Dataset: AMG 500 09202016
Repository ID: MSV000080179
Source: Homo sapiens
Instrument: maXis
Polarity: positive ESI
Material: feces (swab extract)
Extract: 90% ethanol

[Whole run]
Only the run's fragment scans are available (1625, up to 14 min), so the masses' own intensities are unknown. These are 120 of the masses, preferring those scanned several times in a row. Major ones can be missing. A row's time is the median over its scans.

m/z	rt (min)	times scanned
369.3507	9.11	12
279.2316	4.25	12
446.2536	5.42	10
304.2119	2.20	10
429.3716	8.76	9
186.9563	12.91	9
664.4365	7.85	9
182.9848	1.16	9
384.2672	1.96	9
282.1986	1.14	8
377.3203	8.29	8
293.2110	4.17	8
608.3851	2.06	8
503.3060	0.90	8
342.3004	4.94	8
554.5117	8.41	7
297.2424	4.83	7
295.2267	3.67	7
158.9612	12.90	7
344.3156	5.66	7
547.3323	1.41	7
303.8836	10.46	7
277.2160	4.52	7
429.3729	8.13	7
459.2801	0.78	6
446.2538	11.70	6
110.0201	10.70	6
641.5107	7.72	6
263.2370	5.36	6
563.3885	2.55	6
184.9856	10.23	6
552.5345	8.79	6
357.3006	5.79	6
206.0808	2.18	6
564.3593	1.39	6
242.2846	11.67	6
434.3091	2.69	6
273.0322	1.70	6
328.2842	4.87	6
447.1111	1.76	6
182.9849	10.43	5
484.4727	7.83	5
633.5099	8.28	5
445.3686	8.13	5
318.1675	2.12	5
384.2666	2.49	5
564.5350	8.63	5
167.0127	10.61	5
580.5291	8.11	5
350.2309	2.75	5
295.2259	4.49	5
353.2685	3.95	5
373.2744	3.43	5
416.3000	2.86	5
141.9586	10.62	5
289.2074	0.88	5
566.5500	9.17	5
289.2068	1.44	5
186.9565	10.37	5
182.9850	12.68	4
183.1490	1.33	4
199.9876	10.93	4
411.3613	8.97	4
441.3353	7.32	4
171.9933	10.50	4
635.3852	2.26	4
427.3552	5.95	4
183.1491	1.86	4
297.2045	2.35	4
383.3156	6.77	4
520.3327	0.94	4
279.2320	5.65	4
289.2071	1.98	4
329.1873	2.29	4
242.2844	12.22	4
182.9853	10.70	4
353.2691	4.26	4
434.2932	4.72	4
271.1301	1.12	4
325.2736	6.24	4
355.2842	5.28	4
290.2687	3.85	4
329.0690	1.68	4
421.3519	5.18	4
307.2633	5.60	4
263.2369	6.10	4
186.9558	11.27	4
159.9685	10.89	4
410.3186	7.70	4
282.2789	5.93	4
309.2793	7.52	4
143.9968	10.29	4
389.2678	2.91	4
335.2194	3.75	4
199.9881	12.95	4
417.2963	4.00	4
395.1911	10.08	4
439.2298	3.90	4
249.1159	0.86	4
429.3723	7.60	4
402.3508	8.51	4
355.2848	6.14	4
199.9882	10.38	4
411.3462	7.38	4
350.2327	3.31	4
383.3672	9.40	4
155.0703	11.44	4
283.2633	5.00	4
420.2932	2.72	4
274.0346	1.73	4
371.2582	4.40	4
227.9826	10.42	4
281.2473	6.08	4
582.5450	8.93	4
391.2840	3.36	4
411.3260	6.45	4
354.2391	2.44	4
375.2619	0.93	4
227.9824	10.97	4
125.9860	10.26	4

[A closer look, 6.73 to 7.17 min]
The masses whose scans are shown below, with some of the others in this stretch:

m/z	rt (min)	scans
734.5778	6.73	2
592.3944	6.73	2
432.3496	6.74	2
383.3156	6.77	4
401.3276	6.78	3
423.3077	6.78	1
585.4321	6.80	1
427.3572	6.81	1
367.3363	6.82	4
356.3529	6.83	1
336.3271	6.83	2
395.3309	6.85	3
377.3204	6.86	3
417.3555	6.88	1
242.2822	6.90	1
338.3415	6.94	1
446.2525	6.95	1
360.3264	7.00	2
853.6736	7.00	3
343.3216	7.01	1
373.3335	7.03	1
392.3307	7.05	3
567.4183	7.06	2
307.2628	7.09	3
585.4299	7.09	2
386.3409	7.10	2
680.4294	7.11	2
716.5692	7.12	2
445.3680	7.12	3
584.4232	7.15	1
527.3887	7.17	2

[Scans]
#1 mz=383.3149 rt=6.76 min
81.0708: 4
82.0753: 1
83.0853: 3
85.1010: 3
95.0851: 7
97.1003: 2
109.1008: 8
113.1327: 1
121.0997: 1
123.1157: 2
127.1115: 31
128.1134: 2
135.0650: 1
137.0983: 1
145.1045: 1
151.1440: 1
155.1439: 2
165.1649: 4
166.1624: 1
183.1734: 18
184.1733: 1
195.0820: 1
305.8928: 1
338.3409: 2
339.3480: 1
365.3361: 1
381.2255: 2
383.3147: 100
Tentative composition C23H43O4+.
Fragment ions:
81.0708 C6H9+
83.0853 C6H11+
85.1010 C6H13+
95.0851 C7H11+
97.1003 C7H13+
109.1008 C8H13+
123.1157 C9H15+
127.1115 C8H15O+
183.1734 C12H23O+
383.3147 C23H43O4+ precursor

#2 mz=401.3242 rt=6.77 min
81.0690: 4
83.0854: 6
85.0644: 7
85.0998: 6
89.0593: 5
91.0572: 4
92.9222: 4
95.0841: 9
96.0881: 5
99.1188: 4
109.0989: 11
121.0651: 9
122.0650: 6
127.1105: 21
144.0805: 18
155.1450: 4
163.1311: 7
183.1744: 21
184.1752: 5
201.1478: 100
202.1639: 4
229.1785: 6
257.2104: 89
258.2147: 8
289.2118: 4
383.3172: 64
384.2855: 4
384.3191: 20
C23H45O5+; most likely C23H44O5 as [M+H]+. No structure assigned. (p = 0.95). Class: Glycerolipids.
Fragment ions:
83.0854 C6H11+
85.0644 C5H9O+
85.0998 C6H13+
121.0651 C8H9O+
127.1105 C8H15O+
183.1744 C12H23O+
201.1478 C11H21O3+
229.1785 C13H25O3+
257.2104 C15H29O3+
383.3172 C23H43O4+

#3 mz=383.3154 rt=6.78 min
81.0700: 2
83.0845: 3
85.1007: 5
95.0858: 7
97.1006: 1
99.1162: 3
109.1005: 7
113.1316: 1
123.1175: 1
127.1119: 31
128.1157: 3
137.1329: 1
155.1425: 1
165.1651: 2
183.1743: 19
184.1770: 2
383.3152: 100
Appears at about the same time as scan 2, and together they fit one molecule, C23H44O5, as [M+H]+ there and [M+H-H2O]+ here. The ion is then C23H43O4+.
Fragment ions:
81.0700 C6H9+
83.0845 C6H11+
85.1007 C6H13+
95.0858 C7H11+
97.1006 C7H13+
99.1162 C7H15+
109.1005 C8H13+
127.1119 C8H15O+
183.1743 C12H23O+
383.3152 C23H43O4+ precursor

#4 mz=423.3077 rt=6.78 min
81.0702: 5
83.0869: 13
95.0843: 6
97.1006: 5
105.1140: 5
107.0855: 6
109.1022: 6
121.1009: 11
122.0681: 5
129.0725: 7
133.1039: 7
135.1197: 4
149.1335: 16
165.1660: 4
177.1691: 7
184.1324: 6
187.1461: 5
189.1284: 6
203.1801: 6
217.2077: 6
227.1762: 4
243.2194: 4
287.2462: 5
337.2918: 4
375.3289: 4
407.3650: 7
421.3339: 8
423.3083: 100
Elutes with scan 2, and the two masses fit one molecule, C23H44O5, as [M+H]+ there and [M+Na]+ here. That would make the ion C23H44NaO5+.

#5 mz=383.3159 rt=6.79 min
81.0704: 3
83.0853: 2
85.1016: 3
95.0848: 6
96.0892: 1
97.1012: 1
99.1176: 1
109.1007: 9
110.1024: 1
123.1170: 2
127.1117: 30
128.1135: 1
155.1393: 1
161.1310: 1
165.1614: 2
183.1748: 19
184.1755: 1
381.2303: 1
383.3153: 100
Comes out with scan 2, and together they fit one molecule, C23H44O5, as [M+H]+ there and [M+H-H2O]+ here. So this ion is probably C23H43O4+.
Fragment ions:
81.0704 C6H9+
83.0853 C6H11+
85.1016 C6H13+
95.0848 C7H11+
99.1176 C7H15+
109.1007 C8H13+
123.1170 C9H15+
127.1117 C8H15O+
183.1748 C12H23O+
383.3153 C23H43O4+ precursor

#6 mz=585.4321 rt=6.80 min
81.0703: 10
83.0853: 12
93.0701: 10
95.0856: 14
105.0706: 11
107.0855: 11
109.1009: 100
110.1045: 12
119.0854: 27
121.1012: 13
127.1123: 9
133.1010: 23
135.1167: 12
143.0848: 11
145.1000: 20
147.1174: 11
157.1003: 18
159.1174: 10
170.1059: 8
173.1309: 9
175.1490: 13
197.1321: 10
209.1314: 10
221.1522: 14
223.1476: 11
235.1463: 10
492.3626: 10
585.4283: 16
Level 3: C40H56O3 | [M+H]+ | Antheraxanthin or isomer | CC(C=CC=C(C)C=CC1=C(C)CC(O)CC1(C)C)=CC=CC=C(C)C=CC=C(C)C=CC12OC1(C)CC(O)CC2(C)C. (Lipids and lipid-like molecules / Prenol lipids).
Fragment ions:
93.0701 C7H9+
95.0856 C7H11+
105.0706 C8H9+
107.0855 C8H11+
109.1009 C8H13+
119.0854 C9H11+
121.1012 C9H13+
133.1010 C10H13+
135.1167 C10H15+
143.0848 C11H11+
145.1000 C11H13+
147.1174 C11H15+
157.1003 C12H13+
159.1174 C12H15+
173.1309 C13H17+
197.1321 C15H17+
209.1314 C16H17+
221.1522 C14H21O2+
223.1476 C17H19+
235.1463 C18H19+
585.4283 C40H57O3+ precursor

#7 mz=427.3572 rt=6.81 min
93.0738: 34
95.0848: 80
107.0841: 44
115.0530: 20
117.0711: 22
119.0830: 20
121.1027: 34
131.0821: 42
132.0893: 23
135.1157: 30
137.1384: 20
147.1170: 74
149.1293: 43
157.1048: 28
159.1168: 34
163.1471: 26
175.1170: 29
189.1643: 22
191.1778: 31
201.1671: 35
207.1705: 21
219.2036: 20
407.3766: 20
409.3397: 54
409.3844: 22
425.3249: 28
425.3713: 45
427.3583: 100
The ion is C29H47O2+.

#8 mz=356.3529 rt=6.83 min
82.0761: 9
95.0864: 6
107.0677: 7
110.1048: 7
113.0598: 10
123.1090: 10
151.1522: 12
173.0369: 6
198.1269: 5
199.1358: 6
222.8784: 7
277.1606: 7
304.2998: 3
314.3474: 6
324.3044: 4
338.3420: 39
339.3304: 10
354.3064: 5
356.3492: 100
Tentative composition C22H46NO2+.

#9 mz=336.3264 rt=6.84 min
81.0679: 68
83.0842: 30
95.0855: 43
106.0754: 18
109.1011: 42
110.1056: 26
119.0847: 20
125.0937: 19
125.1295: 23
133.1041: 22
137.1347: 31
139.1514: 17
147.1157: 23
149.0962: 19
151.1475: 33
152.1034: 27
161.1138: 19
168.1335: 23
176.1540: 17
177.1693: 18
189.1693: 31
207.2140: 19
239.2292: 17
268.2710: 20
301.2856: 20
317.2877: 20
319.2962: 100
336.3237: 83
The ion is C22H42NO+. Much of the strong signal is not assigned to this ion.

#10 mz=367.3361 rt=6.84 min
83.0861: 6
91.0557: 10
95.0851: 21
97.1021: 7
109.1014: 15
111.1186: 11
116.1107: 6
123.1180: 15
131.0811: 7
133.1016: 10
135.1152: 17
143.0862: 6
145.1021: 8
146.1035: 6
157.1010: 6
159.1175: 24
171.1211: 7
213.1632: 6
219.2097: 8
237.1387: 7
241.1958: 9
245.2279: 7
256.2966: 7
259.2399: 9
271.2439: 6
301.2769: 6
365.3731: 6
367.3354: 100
Tentative composition C27H43+. This scan alone may not settle the call.

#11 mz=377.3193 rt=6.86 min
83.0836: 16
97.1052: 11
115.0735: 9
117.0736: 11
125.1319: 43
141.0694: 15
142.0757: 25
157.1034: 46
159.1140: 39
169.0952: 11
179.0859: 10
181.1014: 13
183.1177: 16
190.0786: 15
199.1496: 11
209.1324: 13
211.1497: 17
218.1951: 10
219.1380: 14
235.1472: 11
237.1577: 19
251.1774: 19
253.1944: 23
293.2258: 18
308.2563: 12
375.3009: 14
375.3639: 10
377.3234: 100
Fragments with one fitting formula: 141.0694 C11H9+, 125.1319 C9H17+. No confident formula. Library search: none.

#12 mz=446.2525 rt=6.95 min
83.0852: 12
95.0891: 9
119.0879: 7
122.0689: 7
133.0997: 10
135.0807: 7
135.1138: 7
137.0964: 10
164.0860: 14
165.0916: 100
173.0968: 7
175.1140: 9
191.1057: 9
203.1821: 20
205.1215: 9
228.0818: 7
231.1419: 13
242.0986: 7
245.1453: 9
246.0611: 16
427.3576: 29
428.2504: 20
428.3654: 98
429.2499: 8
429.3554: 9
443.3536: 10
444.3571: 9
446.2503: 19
Tentative composition C25H36NO6+. Much of the strong signal is not assigned to this ion.

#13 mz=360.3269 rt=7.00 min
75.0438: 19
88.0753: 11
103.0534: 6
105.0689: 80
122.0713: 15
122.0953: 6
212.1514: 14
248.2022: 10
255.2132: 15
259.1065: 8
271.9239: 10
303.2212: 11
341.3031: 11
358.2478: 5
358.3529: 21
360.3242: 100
Tentatively C16 0 N-Acyl 2-phenylethylamine, CCCCCCCCCCCCCCCC(=O)NCCc1ccccc1 or a related isomer (C24H41NO, [M+H]+).

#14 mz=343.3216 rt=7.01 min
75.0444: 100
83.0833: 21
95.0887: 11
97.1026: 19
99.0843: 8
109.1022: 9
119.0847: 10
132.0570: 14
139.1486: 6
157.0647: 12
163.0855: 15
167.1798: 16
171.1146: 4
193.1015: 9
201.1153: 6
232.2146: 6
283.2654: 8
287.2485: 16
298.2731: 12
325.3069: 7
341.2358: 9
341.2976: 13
C21H43O3+; most likely C21H42O3 as [M+H]+. No structure assigned.

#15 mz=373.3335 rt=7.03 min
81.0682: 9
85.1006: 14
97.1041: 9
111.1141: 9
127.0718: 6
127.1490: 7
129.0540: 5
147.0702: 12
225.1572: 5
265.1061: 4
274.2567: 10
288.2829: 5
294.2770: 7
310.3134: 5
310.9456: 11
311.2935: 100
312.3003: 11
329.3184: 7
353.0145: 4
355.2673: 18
Tentatively 2-(2-hydroxyethoxy)ethyl octadecanoate, CCCCCCCCCCCCCCCCCC(=O)OCCOCCO or a related isomer (C22H44O4, [M+H]+). This scan alone may not settle the call. (p = 0.67).
Fragment ions:
85.1006 C6H13+
127.1490 C9H19+
129.0540 C6H9O3+
311.2935 C20H39O2+

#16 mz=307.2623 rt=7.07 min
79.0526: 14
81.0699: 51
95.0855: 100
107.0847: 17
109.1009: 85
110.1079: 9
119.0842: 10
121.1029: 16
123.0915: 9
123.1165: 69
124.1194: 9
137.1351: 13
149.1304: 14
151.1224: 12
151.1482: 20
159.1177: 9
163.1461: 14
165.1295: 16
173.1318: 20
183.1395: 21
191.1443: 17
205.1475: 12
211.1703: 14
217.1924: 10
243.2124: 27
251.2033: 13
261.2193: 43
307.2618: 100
C20H35O2+; most likely C20H34O2 as [M+H]+. No structure assigned. (p = 0.90). Class: Fatty Acyls.
Fragment ions:
81.0699 C6H9+
95.0855 C7H11+
107.0847 C8H11+
109.1009 C8H13+
119.0842 C9H11+
123.1165 C9H15+
151.1482 C11H19+
211.1703 C13H23O2+
261.2193 C18H29O+
307.2618 C20H35O2+ precursor

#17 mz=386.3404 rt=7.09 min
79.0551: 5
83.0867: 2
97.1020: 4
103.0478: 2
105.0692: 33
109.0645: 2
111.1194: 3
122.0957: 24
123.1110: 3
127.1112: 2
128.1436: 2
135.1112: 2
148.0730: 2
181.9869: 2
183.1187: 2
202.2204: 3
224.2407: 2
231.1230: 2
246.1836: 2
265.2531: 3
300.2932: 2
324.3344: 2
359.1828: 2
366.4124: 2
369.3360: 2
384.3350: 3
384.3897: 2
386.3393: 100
C26H44NO+; most likely C26H43NO as [M+H]+. No structure assigned. (p = 0.82). Class: Fatty Acyls.
Fragment ions:
79.0551 C6H7+
97.1020 C7H13+
105.0692 C8H9+
109.0645 C7H9O+
122.0957 C8H12N+
127.1112 C8H15O+
128.1436 C8H18N+
246.1836 C16H24NO+
265.2531 C18H33O+

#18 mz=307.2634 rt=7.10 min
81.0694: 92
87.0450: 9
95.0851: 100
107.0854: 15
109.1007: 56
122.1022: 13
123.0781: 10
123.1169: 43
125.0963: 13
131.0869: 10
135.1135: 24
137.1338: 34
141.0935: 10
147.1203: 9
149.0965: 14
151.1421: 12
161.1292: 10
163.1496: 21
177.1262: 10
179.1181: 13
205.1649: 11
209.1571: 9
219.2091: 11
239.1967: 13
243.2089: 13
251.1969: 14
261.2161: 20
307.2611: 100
The ion is C20H35O2+. (p = 1.00).
Fragment ions:
81.0694 C6H9+
87.0450 C4H7O2+
95.0851 C7H11+
107.0854 C8H11+
109.1007 C8H13+
123.1169 C9H15+
125.0963 C8H13O+
149.0965 C10H13O+
177.1262 C12H17O+
219.2091 C16H27+
243.2089 C18H27+
307.2611 C20H35O2+ precursor

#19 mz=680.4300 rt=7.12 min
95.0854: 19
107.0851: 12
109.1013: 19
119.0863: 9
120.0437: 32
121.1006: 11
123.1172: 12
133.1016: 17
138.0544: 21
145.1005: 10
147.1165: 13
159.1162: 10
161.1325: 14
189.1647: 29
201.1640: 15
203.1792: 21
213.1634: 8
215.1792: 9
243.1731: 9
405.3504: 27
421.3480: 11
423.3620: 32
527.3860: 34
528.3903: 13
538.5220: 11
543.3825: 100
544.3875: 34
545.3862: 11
The ion is C44H58NO5+. (p = 0.92).
Fragment ions:
95.0854 C7H11+
107.0851 C8H11+
109.1013 C8H13+
119.0863 C9H11+
120.0437 C7H6NO+
121.1006 C9H13+
123.1172 C9H15+
133.1016 C10H13+
138.0544 C7H8NO2+
145.1005 C11H13+
147.1165 C11H15+
159.1162 C12H15+
161.1325 C12H17+
201.1640 C15H21+
203.1792 C15H23+
213.1634 C16H21+
215.1792 C16H23+
243.1731 C17H23O+
405.3504 C30H45+
421.3480 C30H45O+
423.3620 C30H47O+
527.3860 C37H51O2+
543.3825 C37H51O3+
Ranked candidates for C44H57NO5 [M+H]+:
CC1(COC(=O)c2ccccc2)CCC2(C)CCC3(C)C4=C(CCC3(C)C2C1)C1(C)CCC(OC(=O)c2ccc(N)cc2)C(C)(C)C1CC4=O (in silico) (4%)
CC1(COC(=O)c2ccc(O)cc2)CCC2(C)CCC3(C)C4=CCC5C(C)(CCC(OC(=O)c6ccc(N)cc6)C5(C)C)C4=CCC3(C)C2C1 (in silico) (3%)
CC1(COC(=O)c2ccc(N)cc2)CCC2(C)CCC3(C)C4=CCC5C(C)(CCC(OC(=O)c6ccc(O)cc6)C5(C)C)C4=CCC3(C)C2C1 (in silico) (3%)
not listed (90%)

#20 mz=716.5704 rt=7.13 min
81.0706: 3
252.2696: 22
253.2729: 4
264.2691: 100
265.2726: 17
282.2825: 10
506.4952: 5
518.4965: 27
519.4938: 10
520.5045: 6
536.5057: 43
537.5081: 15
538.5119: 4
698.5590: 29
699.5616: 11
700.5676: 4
C40H78NO9+; most likely C40H77NO9 as [M+H]+. No structure assigned. (p = 1.00). Class: Sphingolipids.
Fragment ions:
252.2696 C17H34N+
264.2691 C18H34N+
506.4952 C33H64NO2+
519.4938 C38H63+
520.5045 C34H66NO2+
536.5057 C34H66NO3+
698.5590 C40H76NO8+

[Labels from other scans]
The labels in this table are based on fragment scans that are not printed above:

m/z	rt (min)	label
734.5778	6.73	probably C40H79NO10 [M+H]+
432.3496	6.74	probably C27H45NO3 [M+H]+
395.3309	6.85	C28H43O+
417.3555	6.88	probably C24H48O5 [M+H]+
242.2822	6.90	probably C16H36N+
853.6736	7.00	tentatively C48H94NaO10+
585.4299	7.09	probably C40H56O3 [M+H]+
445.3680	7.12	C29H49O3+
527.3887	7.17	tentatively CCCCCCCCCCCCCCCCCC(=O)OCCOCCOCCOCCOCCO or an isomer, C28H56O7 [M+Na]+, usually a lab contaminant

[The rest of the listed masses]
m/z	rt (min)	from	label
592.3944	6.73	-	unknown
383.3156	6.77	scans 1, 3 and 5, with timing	probably [M+H-H2O]+ of the molecule that gives 401.3276 (C23H44O5)
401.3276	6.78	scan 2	probably C23H44O5 [M+H]+
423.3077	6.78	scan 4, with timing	probably [M+Na]+ of the molecule that gives 401.3276 (C23H44O5)
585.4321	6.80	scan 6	tentatively Antheraxanthin or an isomer, C40H56O3 [M+H]+
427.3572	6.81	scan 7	probably C29H47O2+
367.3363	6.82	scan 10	tentatively C27H43+
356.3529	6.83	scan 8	tentatively C22H46NO2+
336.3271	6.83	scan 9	probably C22H42NO+ (the spectrum may be mixed)
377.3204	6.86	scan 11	unknown
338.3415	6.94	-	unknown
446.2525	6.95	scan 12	tentatively C25H36NO6+ (the spectrum may be mixed)
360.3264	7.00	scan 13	tentatively C16 0 N-Acyl 2-phenylethylamine or an isomer, C24H41NO [M+H]+
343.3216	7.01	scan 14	probably C21H42O3 [M+H]+
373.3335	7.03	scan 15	tentatively 2-(2-hydroxyethoxy)ethyl octadecanoate or an isomer, C22H44O4 [M+H]+, usually a lab contaminant
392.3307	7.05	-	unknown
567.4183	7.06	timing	probably [M+H-H2O]+ of the molecule that gives 585.4299 (C40H56O3)
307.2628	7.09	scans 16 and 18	probably C20H34O2 [M+H]+
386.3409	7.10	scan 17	probably C26H43NO [M+H]+
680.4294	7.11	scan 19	C44H58NO5+
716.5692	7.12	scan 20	probably C40H77NO9 [M+H]+
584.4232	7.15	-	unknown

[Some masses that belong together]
- At 6.78 min, 3 masses probably come from one molecule, C23H44O5: 401.3276 [M+H]+, 423.3077 [M+Na]+ and 383.3156 [M+H-H2O]+.
- At 7.09 min, 2 masses probably come from one molecule, C40H56O3: 585.4299 [M+H]+ and 567.4183 [M+H-H2O]+.